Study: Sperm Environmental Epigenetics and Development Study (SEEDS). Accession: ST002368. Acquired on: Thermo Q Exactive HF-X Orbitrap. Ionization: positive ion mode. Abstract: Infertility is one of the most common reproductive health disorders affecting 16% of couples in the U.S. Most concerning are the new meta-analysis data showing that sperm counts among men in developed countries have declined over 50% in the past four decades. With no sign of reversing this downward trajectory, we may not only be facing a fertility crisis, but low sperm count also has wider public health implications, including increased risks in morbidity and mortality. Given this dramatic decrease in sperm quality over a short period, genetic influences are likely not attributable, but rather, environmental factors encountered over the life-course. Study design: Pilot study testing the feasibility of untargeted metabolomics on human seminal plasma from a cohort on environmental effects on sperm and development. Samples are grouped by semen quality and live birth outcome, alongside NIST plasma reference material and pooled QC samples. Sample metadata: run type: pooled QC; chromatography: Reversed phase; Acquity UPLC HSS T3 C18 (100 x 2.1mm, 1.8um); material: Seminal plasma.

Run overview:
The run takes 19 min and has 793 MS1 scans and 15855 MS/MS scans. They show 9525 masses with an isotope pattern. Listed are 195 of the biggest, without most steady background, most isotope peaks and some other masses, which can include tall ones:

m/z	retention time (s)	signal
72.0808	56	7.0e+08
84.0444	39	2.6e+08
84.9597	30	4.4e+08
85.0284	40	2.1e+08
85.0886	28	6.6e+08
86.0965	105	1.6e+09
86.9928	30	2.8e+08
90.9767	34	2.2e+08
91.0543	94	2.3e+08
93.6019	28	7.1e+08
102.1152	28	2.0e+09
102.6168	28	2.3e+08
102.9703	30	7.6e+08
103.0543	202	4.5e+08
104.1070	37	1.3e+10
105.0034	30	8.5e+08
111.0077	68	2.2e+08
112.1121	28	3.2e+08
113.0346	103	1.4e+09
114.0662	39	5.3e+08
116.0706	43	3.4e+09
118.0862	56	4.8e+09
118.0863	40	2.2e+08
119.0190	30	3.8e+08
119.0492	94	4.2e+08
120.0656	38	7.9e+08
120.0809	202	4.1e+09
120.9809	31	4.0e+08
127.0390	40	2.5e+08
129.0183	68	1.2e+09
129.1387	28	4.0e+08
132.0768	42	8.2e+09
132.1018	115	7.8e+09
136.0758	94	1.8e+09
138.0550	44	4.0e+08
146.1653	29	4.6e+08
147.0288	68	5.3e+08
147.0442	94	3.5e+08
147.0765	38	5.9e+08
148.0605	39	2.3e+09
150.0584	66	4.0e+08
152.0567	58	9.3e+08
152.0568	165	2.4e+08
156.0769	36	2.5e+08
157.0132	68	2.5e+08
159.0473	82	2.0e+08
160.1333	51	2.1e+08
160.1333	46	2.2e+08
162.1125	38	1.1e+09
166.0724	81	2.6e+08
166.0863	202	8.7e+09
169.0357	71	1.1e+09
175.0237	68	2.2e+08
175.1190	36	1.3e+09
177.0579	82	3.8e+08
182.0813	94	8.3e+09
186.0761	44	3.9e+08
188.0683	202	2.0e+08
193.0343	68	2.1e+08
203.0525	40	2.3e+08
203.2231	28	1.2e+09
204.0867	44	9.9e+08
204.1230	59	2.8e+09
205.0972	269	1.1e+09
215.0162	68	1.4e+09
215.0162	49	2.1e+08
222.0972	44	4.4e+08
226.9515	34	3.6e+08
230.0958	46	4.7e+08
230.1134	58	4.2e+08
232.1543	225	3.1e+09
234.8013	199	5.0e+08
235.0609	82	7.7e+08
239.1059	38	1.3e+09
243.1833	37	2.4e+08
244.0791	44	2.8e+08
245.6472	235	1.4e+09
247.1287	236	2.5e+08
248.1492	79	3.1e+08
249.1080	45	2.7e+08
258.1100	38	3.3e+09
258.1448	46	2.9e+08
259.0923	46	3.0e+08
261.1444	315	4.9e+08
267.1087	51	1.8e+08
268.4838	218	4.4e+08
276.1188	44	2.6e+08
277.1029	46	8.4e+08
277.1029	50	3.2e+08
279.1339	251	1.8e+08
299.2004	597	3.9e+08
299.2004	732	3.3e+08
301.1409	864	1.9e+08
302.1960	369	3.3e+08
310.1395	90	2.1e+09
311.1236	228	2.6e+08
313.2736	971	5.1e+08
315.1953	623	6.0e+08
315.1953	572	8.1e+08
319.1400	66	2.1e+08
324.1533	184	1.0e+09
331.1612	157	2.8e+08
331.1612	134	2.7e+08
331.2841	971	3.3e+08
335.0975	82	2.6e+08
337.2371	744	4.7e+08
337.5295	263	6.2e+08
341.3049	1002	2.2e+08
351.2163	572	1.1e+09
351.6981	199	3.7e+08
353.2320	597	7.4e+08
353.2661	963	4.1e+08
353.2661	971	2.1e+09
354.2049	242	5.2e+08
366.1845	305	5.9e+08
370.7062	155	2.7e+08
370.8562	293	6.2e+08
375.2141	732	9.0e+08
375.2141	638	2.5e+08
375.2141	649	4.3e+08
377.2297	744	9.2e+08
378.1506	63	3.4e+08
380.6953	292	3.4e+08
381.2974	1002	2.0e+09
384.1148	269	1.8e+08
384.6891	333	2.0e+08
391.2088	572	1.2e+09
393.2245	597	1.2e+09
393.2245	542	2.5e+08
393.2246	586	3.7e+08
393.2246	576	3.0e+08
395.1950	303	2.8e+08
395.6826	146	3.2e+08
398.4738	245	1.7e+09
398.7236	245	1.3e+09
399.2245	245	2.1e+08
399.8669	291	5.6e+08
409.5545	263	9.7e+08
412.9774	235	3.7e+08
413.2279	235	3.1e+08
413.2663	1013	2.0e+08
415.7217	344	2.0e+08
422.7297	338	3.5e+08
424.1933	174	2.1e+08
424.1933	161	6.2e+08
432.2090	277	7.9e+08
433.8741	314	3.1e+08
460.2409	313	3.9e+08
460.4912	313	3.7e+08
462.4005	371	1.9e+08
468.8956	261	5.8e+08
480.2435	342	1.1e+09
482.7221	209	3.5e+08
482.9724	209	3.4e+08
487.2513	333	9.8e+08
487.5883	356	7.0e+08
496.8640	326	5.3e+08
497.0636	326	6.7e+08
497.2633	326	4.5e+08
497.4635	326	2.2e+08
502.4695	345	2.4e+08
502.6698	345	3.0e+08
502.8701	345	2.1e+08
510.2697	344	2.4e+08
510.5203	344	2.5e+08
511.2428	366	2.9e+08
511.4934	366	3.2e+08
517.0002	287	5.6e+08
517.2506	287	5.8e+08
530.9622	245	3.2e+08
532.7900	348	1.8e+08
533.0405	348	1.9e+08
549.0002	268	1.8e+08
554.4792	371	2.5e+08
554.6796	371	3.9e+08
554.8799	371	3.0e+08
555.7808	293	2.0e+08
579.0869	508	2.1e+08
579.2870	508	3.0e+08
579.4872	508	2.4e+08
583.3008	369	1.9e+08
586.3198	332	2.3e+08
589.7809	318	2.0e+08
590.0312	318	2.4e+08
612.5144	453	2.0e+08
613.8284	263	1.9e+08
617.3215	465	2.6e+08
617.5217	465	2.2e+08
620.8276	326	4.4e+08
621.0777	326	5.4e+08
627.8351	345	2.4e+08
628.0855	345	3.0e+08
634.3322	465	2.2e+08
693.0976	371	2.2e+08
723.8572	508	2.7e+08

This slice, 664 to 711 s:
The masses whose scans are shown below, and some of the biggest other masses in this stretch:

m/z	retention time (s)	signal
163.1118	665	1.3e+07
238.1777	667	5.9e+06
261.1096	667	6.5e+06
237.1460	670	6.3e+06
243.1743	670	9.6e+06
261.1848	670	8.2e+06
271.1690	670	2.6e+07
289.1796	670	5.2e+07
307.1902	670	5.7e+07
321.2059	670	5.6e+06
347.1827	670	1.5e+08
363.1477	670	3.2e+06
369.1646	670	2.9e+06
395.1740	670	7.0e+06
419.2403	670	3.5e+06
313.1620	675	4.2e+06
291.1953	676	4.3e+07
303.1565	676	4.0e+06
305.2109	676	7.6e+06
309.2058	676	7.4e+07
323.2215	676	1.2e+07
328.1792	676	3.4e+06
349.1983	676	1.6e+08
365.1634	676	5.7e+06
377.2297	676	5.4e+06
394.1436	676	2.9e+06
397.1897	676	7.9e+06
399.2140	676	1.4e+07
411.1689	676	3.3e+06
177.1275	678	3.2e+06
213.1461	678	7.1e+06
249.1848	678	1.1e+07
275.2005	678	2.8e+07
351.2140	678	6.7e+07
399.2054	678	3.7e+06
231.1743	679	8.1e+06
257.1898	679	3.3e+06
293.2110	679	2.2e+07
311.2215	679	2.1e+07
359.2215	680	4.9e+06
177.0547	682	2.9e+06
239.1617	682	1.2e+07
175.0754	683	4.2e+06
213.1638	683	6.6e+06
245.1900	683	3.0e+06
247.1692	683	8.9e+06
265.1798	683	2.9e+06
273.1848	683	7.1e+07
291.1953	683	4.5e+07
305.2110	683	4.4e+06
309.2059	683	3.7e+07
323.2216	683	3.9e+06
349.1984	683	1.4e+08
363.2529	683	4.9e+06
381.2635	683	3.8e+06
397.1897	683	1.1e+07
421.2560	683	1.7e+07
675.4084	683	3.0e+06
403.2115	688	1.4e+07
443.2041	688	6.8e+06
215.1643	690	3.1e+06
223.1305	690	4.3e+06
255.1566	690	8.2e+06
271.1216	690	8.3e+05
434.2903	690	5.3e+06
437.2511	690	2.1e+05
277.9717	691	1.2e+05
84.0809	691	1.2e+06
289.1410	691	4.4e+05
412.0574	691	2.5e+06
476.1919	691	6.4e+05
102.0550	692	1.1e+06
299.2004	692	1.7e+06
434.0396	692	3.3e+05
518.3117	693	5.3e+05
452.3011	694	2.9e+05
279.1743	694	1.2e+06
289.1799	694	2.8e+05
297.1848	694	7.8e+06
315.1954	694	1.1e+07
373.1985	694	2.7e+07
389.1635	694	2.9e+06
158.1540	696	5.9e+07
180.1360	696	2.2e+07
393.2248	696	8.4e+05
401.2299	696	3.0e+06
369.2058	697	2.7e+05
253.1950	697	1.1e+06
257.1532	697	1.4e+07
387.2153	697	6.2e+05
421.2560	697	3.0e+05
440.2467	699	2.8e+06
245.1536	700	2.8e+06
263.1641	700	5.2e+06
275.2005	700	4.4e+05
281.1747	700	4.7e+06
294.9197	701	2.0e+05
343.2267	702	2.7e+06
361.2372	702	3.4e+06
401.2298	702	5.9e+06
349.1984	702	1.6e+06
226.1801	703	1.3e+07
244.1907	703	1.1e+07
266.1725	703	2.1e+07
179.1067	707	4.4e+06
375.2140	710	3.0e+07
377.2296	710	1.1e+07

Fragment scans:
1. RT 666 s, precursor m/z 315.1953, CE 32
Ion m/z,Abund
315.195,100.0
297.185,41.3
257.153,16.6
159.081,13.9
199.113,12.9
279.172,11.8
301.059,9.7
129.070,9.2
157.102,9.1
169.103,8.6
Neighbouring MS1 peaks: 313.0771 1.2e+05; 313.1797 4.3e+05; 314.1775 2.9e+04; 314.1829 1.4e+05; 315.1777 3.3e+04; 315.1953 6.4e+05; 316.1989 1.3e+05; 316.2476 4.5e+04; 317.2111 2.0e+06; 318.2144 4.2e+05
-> Assigned ions: 297.185 C20H25O2+, 199.113 C14H15O+, 159.081 C11H11O+, 129.070 C10H9+. Composition C20H27O3+; not identified further.
Possible structures for C20H28O4 [M+H-H2O]+ (probability):
PGB3 (LMFA03010141), CCC=CCC(O)C=CC1=C(CC=CCCCC(=O)O)C(=O)CC1 0.15
other 0.85

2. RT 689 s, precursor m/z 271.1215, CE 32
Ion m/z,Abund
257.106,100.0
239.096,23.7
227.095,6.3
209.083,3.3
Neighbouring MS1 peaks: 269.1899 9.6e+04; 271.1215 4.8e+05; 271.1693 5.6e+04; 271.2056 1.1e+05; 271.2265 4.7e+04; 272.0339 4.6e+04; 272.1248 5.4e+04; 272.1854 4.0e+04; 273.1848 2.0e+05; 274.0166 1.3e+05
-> Reads as metal adduct ion.

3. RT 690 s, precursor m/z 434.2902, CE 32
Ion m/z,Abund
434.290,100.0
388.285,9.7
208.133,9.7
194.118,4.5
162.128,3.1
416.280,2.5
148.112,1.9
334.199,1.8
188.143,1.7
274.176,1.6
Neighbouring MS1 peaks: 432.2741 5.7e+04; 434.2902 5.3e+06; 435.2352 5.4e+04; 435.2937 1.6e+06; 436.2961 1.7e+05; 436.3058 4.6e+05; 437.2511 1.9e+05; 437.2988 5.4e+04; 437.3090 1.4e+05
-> Assigned product ions: 388.285 C24H38NO3+, 208.133 C12H18NO2+, 194.118 C11H16NO2+. Composition C25H40NO5+; not identified further.

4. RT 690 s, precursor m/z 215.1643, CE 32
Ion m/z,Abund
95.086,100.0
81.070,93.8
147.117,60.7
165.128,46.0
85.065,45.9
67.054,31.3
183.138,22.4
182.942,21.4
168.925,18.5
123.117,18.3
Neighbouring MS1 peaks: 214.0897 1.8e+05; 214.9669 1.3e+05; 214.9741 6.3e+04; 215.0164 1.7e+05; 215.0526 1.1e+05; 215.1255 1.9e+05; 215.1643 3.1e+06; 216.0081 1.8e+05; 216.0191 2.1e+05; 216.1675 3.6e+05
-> Fragment formulas: 95.086 C7H11+, 81.070 C6H9+. C12H23O3+; most likely C12H22O3 as [M+H]+. No structure assigned.

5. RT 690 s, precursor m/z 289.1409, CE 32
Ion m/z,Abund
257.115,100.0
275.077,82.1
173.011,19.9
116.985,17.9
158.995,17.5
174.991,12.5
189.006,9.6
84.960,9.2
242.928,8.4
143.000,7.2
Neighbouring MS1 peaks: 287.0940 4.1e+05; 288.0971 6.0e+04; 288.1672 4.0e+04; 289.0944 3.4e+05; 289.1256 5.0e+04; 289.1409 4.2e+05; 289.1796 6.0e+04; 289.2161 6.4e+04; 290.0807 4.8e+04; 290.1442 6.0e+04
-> Precursor loses CH4O to 257.115. Ion formula probably C15H22NaO4+. Much of the strong signal is not assigned to this ion. The spectrum may be mixed.

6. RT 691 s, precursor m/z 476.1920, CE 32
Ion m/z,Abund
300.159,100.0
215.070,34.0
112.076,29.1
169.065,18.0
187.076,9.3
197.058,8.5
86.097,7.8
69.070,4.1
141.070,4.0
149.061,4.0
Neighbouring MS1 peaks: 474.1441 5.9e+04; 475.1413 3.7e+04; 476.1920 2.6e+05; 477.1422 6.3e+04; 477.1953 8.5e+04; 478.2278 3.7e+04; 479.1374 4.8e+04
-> Precursor loses C6H8O6 to 300.159. Assigned ions: 300.159 C18H22NO3+, 215.070 C13H11O3+, 112.076 C6H10NO+. C24H30NO9+; most likely C24H29NO9 as [M+H]+. No structure assigned.

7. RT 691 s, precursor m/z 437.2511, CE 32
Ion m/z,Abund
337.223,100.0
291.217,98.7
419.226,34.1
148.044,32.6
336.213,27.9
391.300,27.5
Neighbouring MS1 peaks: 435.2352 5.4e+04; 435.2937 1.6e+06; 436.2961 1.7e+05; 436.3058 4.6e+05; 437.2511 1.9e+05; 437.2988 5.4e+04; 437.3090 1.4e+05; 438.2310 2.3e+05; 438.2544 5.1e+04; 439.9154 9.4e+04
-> Fragments: 337.223 C16H33O7+, 291.217 C15H31O5+. Tentatively Ascorbyl palmitate, CCCCCCCCCCCCCCCC(=O)OCC(O)C1OC(=O)C(O)=C1O or a related isomer (C22H38O7, [M+Na]+). The spectrum may be mixed.

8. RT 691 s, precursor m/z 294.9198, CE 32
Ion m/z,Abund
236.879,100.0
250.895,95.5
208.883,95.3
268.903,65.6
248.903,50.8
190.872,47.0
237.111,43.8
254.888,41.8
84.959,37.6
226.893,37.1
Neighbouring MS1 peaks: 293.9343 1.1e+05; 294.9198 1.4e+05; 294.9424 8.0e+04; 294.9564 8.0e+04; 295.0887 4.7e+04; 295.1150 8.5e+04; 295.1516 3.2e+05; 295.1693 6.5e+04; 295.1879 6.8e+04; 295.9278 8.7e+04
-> Reads as inorganic or metal-containing ion. The spectrum may be mixed.

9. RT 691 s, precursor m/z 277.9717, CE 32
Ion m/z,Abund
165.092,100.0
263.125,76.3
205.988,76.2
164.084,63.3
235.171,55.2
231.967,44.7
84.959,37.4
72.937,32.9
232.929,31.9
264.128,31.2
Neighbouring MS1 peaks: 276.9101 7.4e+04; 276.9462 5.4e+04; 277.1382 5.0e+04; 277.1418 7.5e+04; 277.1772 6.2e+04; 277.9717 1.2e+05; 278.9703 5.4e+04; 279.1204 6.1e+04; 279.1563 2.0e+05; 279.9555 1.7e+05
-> Reads as inorganic or metal-containing ion. This scan alone may not settle the call.

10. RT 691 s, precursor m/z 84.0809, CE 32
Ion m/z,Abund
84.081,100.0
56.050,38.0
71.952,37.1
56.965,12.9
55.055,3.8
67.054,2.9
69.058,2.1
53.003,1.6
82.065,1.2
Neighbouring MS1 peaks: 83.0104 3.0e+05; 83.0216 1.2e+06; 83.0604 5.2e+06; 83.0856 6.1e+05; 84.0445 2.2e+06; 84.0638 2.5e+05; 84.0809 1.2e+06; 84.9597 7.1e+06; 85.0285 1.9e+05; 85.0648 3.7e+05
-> Precursor loses C2H4 to 56.050. Composition C5H10N+; not identified further. This scan alone may not settle the call. The spectrum may be mixed.

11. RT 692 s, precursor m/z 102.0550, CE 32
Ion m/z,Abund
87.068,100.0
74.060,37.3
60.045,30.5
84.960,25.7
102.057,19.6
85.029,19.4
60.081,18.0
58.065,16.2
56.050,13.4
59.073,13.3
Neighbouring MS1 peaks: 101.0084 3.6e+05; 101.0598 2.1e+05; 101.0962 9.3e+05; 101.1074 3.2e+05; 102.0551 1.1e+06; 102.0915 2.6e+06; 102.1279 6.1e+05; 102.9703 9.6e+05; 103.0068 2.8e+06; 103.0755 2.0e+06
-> Precursor loses CO to 74.060, C2H2O to 60.045. Assigned ions: 85.029 C4H5O2+, 74.060 C3H8NO+, 60.045 C2H6NO+, 58.065 C3H8N+, 56.050 C3H6N+. C4H8NO2+; most likely C4H7NO2 as [M+H]+. No structure assigned. The spectrum may be mixed.

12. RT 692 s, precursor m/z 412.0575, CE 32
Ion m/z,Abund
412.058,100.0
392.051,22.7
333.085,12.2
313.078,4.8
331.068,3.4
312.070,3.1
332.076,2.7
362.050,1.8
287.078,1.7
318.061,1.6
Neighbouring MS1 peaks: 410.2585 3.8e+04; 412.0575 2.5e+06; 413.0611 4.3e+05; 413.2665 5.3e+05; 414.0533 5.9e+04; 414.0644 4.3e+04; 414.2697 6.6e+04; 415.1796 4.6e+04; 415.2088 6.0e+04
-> Precursor loses HF to 392.051. Assigned ions: 392.051 C17H12F2N3O4S+, 333.085 C17H12F3N2O2+, 331.068 C17H10F3N2O2+, 318.061 C16H13FNO3S+, 313.078 C17H11F2N2O2+. Likely Carboxylic acid celecoxib, NS(=O)(=O)c1ccc(-n2nc(C(F)(F)F)cc2-c2ccc(C(=O)O)cc2)cc1 (C17H12F3N3O4S, [M+H]+). Likely class: Azoles.
Possible structures for C17H12F3N3O4S [M+H]+ (probability):
Carboxylic acid celecoxib, NS(=O)(=O)c1ccc(-n2nc(C(F)(F)F)cc2-c2ccc(C(=O)O)cc2)cc1 0.82
other 0.18

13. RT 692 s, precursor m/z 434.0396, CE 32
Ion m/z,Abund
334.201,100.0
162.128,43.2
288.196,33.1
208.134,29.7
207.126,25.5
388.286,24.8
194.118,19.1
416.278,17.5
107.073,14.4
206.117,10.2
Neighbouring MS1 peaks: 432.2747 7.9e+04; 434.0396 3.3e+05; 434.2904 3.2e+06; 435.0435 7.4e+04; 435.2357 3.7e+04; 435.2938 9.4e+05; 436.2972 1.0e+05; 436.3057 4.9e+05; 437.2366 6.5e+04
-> Small ions: 162.128 C11H16N+. No formula scored well. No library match. The spectrum may be mixed.

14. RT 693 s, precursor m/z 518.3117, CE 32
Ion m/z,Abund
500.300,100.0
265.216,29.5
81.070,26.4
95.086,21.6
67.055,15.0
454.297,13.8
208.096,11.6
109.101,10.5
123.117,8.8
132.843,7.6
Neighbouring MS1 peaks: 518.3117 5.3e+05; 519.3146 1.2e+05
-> Fragments: 500.300 C29H42NO6+, 454.297 C28H40NO4+, 265.216 C17H29O2+, 95.086 C7H11+, 81.070 C6H9+, 67.055 C5H7+. Ion formula probably C29H44NO7+.

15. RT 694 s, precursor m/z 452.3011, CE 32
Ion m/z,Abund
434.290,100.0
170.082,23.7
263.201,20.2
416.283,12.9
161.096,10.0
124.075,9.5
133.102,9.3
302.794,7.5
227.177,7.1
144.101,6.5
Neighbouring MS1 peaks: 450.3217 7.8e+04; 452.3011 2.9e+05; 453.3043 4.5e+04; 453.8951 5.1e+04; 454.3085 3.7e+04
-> Assigned ions: 434.290 C25H40NO5+, 263.201 C17H27O2+, 170.082 C8H12NO3+, 161.096 C11H13O+. Composition C25H42NO6+; not identified further.

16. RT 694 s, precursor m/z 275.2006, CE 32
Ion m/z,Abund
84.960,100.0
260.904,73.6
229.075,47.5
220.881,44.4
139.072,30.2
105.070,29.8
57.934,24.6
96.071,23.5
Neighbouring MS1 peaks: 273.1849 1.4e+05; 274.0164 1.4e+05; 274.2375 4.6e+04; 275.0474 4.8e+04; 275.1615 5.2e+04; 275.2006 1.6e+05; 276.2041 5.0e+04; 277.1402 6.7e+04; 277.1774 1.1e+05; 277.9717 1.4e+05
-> Composition C18H27O2+; not identified further. This scan alone may not settle the call.

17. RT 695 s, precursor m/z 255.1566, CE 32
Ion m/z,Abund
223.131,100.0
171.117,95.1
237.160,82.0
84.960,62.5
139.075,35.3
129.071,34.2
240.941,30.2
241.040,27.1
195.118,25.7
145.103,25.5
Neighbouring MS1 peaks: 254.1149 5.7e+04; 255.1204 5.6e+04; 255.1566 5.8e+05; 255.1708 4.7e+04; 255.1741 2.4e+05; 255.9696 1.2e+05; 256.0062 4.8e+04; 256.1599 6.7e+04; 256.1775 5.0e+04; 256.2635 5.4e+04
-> Precursor loses CH4O to 223.131. No formula scored well. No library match.

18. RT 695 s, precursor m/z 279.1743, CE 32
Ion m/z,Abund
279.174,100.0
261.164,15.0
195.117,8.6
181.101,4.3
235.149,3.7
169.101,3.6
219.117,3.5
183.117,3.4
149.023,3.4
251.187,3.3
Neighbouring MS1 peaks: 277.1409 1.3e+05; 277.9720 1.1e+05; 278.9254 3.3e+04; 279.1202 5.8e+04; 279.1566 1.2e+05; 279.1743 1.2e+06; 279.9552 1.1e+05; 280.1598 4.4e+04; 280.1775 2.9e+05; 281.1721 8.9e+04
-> Assigned ions: 261.164 C20H21+, 235.149 C18H19+, 219.117 C17H15+, 195.117 C15H15+, 181.101 C14H13+, 169.101 C13H13+. Composition C20H23O+; not identified further.

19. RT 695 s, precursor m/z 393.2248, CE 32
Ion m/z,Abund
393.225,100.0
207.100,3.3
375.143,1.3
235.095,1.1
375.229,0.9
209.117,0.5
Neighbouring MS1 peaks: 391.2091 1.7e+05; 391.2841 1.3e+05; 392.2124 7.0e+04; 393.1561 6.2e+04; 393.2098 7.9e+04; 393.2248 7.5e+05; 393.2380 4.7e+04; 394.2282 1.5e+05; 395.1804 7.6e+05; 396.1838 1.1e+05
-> Assigned ions: 235.095 C11H16NaO4+, 207.100 C10H16NaO3+. C20H34NaO6+; most likely C20H34O6 as [M+Na]+. No structure assigned.

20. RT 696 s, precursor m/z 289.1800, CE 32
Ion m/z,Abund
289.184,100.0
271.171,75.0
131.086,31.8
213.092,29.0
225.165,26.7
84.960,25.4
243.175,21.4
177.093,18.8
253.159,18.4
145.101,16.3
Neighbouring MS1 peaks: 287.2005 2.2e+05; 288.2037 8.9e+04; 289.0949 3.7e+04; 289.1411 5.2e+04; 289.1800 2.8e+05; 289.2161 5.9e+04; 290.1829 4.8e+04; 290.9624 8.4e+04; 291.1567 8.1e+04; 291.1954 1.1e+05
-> Precursor loses H2O to 271.171, 2 H2O to 253.159, CH2O2 to 243.175, CH2O2 + H2O to 225.165. Small ions: 145.101 C11H13+, 131.086 C10H11+. No formula scored well. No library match.

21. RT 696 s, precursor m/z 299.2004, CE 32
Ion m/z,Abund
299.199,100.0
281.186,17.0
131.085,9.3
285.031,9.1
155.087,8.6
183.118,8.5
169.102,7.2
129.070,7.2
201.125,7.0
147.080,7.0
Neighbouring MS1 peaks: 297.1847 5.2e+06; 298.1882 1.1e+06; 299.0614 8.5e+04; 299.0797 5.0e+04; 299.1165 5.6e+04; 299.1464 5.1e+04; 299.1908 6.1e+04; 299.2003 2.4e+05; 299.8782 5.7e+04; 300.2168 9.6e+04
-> Fragments: 183.118 C14H15+, 169.102 C13H13+, 155.087 C12H11+, 147.080 C10H11O+, 131.085 C10H11+, 129.070 C10H9+. Composition C20H27O2+; not identified further. The spectrum may be mixed.
Possible structures for C20H28O3 [M+H-H2O]+ (probability):
15-deoxy-PGJ2, CCCCCC=CC=C1C(=O)C=CC1CC=CCCCC(=O)O 0.16
other 0.84

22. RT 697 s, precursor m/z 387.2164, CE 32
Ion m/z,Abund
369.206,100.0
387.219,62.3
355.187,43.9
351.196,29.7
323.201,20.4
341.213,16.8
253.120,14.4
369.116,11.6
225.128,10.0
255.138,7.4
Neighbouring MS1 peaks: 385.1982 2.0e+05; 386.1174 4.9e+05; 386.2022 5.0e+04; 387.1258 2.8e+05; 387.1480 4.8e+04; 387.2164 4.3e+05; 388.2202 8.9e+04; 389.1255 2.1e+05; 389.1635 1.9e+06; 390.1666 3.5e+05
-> Fragment formulas: 369.206 C23H29O4+, 351.196 C23H27O3+, 323.201 C22H27O2+, 255.138 C17H19O2+, 225.128 C16H17O+. Composition C23H31O5+; not identified further.

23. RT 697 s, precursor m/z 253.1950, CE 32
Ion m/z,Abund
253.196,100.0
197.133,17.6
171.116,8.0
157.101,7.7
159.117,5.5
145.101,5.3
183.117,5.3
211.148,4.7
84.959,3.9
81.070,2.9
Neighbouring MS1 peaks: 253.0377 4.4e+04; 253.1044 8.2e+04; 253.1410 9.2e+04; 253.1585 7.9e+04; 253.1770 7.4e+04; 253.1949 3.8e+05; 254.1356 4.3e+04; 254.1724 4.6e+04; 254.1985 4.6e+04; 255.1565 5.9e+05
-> Peaks explained: 197.133 C15H17+, 171.116 C13H15+, 159.117 C12H15+, 157.101 C12H13+. Composition C19H25+; not identified further.

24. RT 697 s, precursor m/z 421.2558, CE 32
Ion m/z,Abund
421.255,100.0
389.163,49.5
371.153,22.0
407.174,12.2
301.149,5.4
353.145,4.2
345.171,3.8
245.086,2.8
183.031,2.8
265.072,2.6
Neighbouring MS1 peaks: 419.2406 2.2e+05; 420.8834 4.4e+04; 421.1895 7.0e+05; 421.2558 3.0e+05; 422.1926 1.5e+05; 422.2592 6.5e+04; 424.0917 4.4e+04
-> Ion formula probably C22H38NaO6+. This scan alone may not settle the call. The spectrum may be mixed.

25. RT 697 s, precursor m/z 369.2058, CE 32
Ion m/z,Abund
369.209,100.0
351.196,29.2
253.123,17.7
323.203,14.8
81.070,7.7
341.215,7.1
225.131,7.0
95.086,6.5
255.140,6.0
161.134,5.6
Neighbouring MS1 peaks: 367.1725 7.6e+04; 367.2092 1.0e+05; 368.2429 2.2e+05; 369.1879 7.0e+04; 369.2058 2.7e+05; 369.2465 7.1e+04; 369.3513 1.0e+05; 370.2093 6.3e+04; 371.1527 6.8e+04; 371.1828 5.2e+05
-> Composition C23H29O4+; not identified further.

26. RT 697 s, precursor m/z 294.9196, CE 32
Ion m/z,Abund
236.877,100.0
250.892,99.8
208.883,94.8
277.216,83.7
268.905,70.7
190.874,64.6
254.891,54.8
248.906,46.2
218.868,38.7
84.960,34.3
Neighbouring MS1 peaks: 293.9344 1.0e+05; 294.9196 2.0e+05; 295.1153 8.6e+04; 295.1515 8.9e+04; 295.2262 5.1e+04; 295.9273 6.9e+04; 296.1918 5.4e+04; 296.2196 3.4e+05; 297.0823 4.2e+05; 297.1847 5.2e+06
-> Reads as inorganic or metal-containing ion. This scan alone may not settle the call. The spectrum may be mixed.

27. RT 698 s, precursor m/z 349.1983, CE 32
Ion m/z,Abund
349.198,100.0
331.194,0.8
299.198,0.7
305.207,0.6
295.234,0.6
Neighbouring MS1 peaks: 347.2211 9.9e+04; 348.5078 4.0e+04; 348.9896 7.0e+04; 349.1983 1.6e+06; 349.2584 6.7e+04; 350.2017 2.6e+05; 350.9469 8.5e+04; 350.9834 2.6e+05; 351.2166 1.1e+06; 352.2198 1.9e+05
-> Ion formula probably C18H30NaO5+. This scan alone may not settle the call.

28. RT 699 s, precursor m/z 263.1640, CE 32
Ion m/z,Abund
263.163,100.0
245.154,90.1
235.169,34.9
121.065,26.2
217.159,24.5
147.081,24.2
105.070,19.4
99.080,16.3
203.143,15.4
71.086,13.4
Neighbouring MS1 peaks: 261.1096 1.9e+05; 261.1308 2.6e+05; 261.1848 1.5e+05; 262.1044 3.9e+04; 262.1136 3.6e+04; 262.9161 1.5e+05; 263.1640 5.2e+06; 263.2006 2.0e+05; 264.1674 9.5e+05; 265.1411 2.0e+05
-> Peaks explained: 245.154 C16H21O2+, 235.169 C15H23O2+. Composition C16H23O3+; not identified further.

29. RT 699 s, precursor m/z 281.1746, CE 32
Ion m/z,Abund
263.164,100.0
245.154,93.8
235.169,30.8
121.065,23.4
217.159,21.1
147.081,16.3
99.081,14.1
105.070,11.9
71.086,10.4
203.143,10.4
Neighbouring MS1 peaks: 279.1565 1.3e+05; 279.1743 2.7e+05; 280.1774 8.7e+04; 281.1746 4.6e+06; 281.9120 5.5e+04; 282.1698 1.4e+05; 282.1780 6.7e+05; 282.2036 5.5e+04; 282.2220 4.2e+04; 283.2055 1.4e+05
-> C16H25O4+; most likely C16H24O4 as [M+H]+. No structure assigned.

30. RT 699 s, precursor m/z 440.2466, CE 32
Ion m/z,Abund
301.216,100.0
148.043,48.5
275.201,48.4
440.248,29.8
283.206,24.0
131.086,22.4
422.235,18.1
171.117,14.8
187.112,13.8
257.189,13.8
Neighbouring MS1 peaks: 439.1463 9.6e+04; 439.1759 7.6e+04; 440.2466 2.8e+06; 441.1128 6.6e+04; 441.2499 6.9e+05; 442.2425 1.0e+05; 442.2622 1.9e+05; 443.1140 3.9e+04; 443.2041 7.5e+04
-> Assigned ions: 301.216 C20H29O2+, 148.043 C5H10NO2S+. Composition C23H38NO5S+; not identified further.

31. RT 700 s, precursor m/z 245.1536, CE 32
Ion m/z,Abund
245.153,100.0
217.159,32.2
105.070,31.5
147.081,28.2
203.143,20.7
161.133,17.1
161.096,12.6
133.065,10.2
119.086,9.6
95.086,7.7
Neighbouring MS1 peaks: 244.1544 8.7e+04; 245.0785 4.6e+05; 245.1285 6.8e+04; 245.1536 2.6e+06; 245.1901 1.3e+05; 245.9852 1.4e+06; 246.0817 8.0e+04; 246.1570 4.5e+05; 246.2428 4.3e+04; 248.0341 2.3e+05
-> Elutes with scan 29, and the two masses fit one molecule, C16H24O4, as [M+H]+ there and [M+H-2H2O]+ here. That would make the ion C16H21O2+.

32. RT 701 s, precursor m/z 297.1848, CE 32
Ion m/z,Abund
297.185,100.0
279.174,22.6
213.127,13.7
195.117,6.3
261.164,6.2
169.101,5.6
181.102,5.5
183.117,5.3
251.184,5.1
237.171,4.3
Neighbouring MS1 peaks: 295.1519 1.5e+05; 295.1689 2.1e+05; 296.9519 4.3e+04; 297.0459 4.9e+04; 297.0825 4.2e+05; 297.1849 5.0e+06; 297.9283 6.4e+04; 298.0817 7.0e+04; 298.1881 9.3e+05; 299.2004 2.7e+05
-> Fragments: 279.174 C20H23O+, 261.164 C20H21+, 213.127 C15H17O+, 195.117 C15H15+. Composition C20H25O2+; not identified further.

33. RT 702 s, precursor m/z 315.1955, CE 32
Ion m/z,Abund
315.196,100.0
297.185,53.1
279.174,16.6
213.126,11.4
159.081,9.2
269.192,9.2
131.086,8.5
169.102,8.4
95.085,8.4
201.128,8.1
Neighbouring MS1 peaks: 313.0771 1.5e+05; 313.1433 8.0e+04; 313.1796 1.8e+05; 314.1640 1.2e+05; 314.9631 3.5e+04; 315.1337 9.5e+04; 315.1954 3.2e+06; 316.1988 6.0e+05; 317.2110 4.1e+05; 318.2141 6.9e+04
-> Fragments: 297.185 C20H25O2+, 279.174 C20H23O+. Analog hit: prostaglandin J2 | CCCCCC(O)C=CC1=C(C=CCCCCC(=O)O)CCC1=O | [M+H-H2O]+ | delta -2.0157 | -H2. Ion formula C20H27O3+. Treat the relationship as a lead only.

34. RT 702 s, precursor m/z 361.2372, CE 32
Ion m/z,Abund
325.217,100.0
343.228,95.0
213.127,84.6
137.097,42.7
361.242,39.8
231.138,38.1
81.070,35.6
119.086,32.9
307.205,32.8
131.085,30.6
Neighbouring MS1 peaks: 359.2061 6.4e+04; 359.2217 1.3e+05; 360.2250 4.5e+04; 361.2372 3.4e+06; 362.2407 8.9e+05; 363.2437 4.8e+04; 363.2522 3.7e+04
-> Peaks explained: 343.228 C22H31O3+, 325.217 C22H29O2+, 213.127 C15H17O+. Composition C22H33O4+; not identified further.

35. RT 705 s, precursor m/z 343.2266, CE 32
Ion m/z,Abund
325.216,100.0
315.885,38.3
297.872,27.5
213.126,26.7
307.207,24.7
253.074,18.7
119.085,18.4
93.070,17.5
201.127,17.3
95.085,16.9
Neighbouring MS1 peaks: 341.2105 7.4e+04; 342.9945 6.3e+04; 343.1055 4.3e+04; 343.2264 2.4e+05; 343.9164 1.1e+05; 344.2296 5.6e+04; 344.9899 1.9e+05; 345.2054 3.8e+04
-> Precursor loses H2O to 325.216. Small ions: 119.085 C9H11+, 93.070 C7H9+. No formula scored well. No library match.

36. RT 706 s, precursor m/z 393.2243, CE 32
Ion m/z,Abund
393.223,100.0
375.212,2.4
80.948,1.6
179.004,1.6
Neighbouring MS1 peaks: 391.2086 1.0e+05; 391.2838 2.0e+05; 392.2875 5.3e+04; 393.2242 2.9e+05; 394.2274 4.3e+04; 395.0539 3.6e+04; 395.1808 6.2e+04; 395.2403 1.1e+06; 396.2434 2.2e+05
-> Ion formula probably C20H34NaO6+. This scan alone may not settle the call.

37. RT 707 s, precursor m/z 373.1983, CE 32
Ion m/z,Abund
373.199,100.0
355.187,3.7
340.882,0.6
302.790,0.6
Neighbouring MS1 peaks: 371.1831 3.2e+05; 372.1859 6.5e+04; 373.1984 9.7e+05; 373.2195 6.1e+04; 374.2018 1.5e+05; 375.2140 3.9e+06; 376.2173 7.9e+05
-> Composition C20H30NaO5+; not identified further.

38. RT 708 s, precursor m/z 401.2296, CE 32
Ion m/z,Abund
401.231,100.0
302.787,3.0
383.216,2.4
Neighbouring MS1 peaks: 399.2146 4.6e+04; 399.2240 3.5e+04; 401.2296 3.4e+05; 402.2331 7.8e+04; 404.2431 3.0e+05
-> Ion formula probably C22H34NaO5+. This scan alone may not settle the call.

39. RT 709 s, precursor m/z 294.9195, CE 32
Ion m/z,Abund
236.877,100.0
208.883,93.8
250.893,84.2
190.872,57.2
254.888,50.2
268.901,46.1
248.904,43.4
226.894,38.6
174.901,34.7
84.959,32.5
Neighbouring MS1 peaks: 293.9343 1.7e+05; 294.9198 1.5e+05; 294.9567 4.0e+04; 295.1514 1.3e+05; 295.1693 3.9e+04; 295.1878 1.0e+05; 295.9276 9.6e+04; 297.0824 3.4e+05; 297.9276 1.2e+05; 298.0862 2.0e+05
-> Reads as inorganic or metal-containing ion. The spectrum may be mixed.

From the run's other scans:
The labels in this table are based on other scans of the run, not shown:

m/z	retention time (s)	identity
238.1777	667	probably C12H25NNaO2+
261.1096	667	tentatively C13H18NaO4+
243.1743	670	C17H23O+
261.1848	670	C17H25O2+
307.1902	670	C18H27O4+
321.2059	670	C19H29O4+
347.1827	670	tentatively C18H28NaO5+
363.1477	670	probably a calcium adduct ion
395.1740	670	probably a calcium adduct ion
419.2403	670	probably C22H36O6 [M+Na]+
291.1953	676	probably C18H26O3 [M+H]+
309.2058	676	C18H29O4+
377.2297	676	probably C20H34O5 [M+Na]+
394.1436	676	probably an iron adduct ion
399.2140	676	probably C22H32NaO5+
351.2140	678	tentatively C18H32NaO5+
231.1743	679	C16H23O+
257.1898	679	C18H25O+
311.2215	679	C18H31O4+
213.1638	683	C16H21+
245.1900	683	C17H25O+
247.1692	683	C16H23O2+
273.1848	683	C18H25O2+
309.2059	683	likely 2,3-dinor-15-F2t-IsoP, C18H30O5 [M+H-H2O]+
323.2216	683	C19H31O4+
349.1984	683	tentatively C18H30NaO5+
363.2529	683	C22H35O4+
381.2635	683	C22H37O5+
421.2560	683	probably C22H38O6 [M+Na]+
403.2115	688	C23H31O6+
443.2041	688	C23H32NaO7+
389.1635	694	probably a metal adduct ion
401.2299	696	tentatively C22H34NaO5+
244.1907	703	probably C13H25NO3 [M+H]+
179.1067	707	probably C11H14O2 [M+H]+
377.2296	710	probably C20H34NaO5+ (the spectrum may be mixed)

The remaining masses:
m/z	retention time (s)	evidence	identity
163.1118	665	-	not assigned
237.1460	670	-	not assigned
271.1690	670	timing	probably [M+H-2H2O]+ of the molecule that gives 307.1902 (C18H26O4)
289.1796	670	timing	probably [M+H-H2O]+ of the molecule that gives 307.1902 (C18H26O4)
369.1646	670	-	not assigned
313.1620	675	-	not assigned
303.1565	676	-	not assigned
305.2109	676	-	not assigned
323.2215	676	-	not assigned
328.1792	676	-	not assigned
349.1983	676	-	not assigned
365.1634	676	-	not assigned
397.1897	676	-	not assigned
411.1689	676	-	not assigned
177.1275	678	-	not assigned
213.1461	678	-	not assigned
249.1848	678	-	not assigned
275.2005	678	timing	probably [M+H-2H2O]+ of the molecule that gives 311.2215 (C18H30O4)
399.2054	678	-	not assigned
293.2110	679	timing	probably [M+H-H2O]+ of the molecule that gives 311.2215 (C18H30O4)
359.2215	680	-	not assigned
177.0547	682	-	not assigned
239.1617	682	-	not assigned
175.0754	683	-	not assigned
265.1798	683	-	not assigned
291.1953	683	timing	probably [M+H-2H2O]+ of the molecule that gives 309.2059 (likely 2,3-dinor-15-F2t-IsoP)
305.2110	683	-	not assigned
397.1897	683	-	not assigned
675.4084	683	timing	probably [2M+Na]+ of the molecule that gives 309.2059 (likely 2,3-dinor-15-F2t-IsoP)
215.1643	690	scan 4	probably C12H22O3 [M+H]+
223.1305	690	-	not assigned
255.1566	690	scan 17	not assigned
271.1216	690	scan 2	probably a metal adduct ion
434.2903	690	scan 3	C25H40NO5+
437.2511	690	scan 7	tentatively Ascorbyl palmitate or an isomer, C22H38O7 [M+Na]+ (the spectrum may be mixed)
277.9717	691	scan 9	probably an inorganic or metal-containing ion
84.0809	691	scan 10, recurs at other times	probably C5H10N+ (the spectrum may be mixed) (perhaps background, or a peak's tail)
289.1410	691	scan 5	tentatively C15H22NaO4+ (the spectrum may be mixed)
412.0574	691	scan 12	likely Carboxylic acid celecoxib, C17H12F3N3O4S [M+H]+
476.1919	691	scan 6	probably C24H29NO9 [M+H]+
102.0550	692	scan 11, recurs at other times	probably C4H7NO2 [M+H]+ (the spectrum may be mixed) (perhaps background, or a peak's tail)
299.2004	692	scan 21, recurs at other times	C20H27O2+ (the spectrum may be mixed) (perhaps background, or a peak's tail)
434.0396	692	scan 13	not assigned
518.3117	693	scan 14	tentatively C29H44NO7+
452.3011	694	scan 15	C25H42NO6+
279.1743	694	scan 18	C20H23O+
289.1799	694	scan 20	not assigned
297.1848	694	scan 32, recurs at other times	C20H25O2+ (perhaps background, or a peak's tail)
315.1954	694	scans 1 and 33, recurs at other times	C20H27O3+ (perhaps background, or a peak's tail)
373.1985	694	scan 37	C20H30NaO5+
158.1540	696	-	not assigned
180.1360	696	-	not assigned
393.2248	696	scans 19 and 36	probably C20H34O6 [M+Na]+
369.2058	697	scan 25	C23H29O4+
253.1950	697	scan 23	C19H25+
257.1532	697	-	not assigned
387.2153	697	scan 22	C23H31O5+
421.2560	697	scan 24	tentatively C22H38NaO6+ (the spectrum may be mixed)
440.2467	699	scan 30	C23H38NO5S+
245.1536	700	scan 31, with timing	probably [M+H-2H2O]+ of the molecule that gives 281.1747 (C16H24O4)
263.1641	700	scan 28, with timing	probably [M+H-H2O]+ of the molecule that gives 281.1747 (C16H24O4)
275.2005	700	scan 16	probably C18H27O2+
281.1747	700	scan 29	probably C16H24O4 [M+H]+
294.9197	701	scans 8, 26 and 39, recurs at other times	probably an inorganic or metal-containing ion (perhaps background, or a peak's tail)
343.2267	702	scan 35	not assigned
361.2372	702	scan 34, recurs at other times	C22H33O4+ (perhaps background, or a peak's tail)
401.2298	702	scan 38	tentatively C22H34NaO5+
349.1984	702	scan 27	tentatively C18H30NaO5+
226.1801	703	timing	probably [M+H-H2O]+ of the molecule that gives 244.1907 (C13H25NO3)
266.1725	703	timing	probably [M+Na]+ of the molecule that gives 244.1907 (C13H25NO3)
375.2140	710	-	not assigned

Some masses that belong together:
- At 670 s, 3 masses probably come from one molecule, C18H26O4: 307.1902 [M+H]+, 289.1796 [M+H-H2O]+ and 271.1690 [M+H-2H2O]+.
- At 679 s, 3 masses probably come from one molecule, C18H30O4: 311.2215 [M+H]+, 293.2110 [M+H-H2O]+ and 275.2005 [M+H-2H2O]+.
- At 683 s, 3 masses probably come from one molecule, likely 2,3-dinor-15-F2t-IsoP (C18H30O5): 309.2059 [M+H-H2O]+, 291.1953 [M+H-2H2O]+ and 675.4084 [2M+Na]+.
- At 700 s, 3 masses probably come from one molecule, C16H24O4: 281.1747 [M+H]+, 263.1641 [M+H-H2O]+ and 245.1536 [M+H-2H2O]+.
- At 703 s, 3 masses probably come from one molecule, C13H25NO3: 244.1907 [M+H]+, 266.1725 [M+Na]+ and 226.1801 [M+H-H2O]+.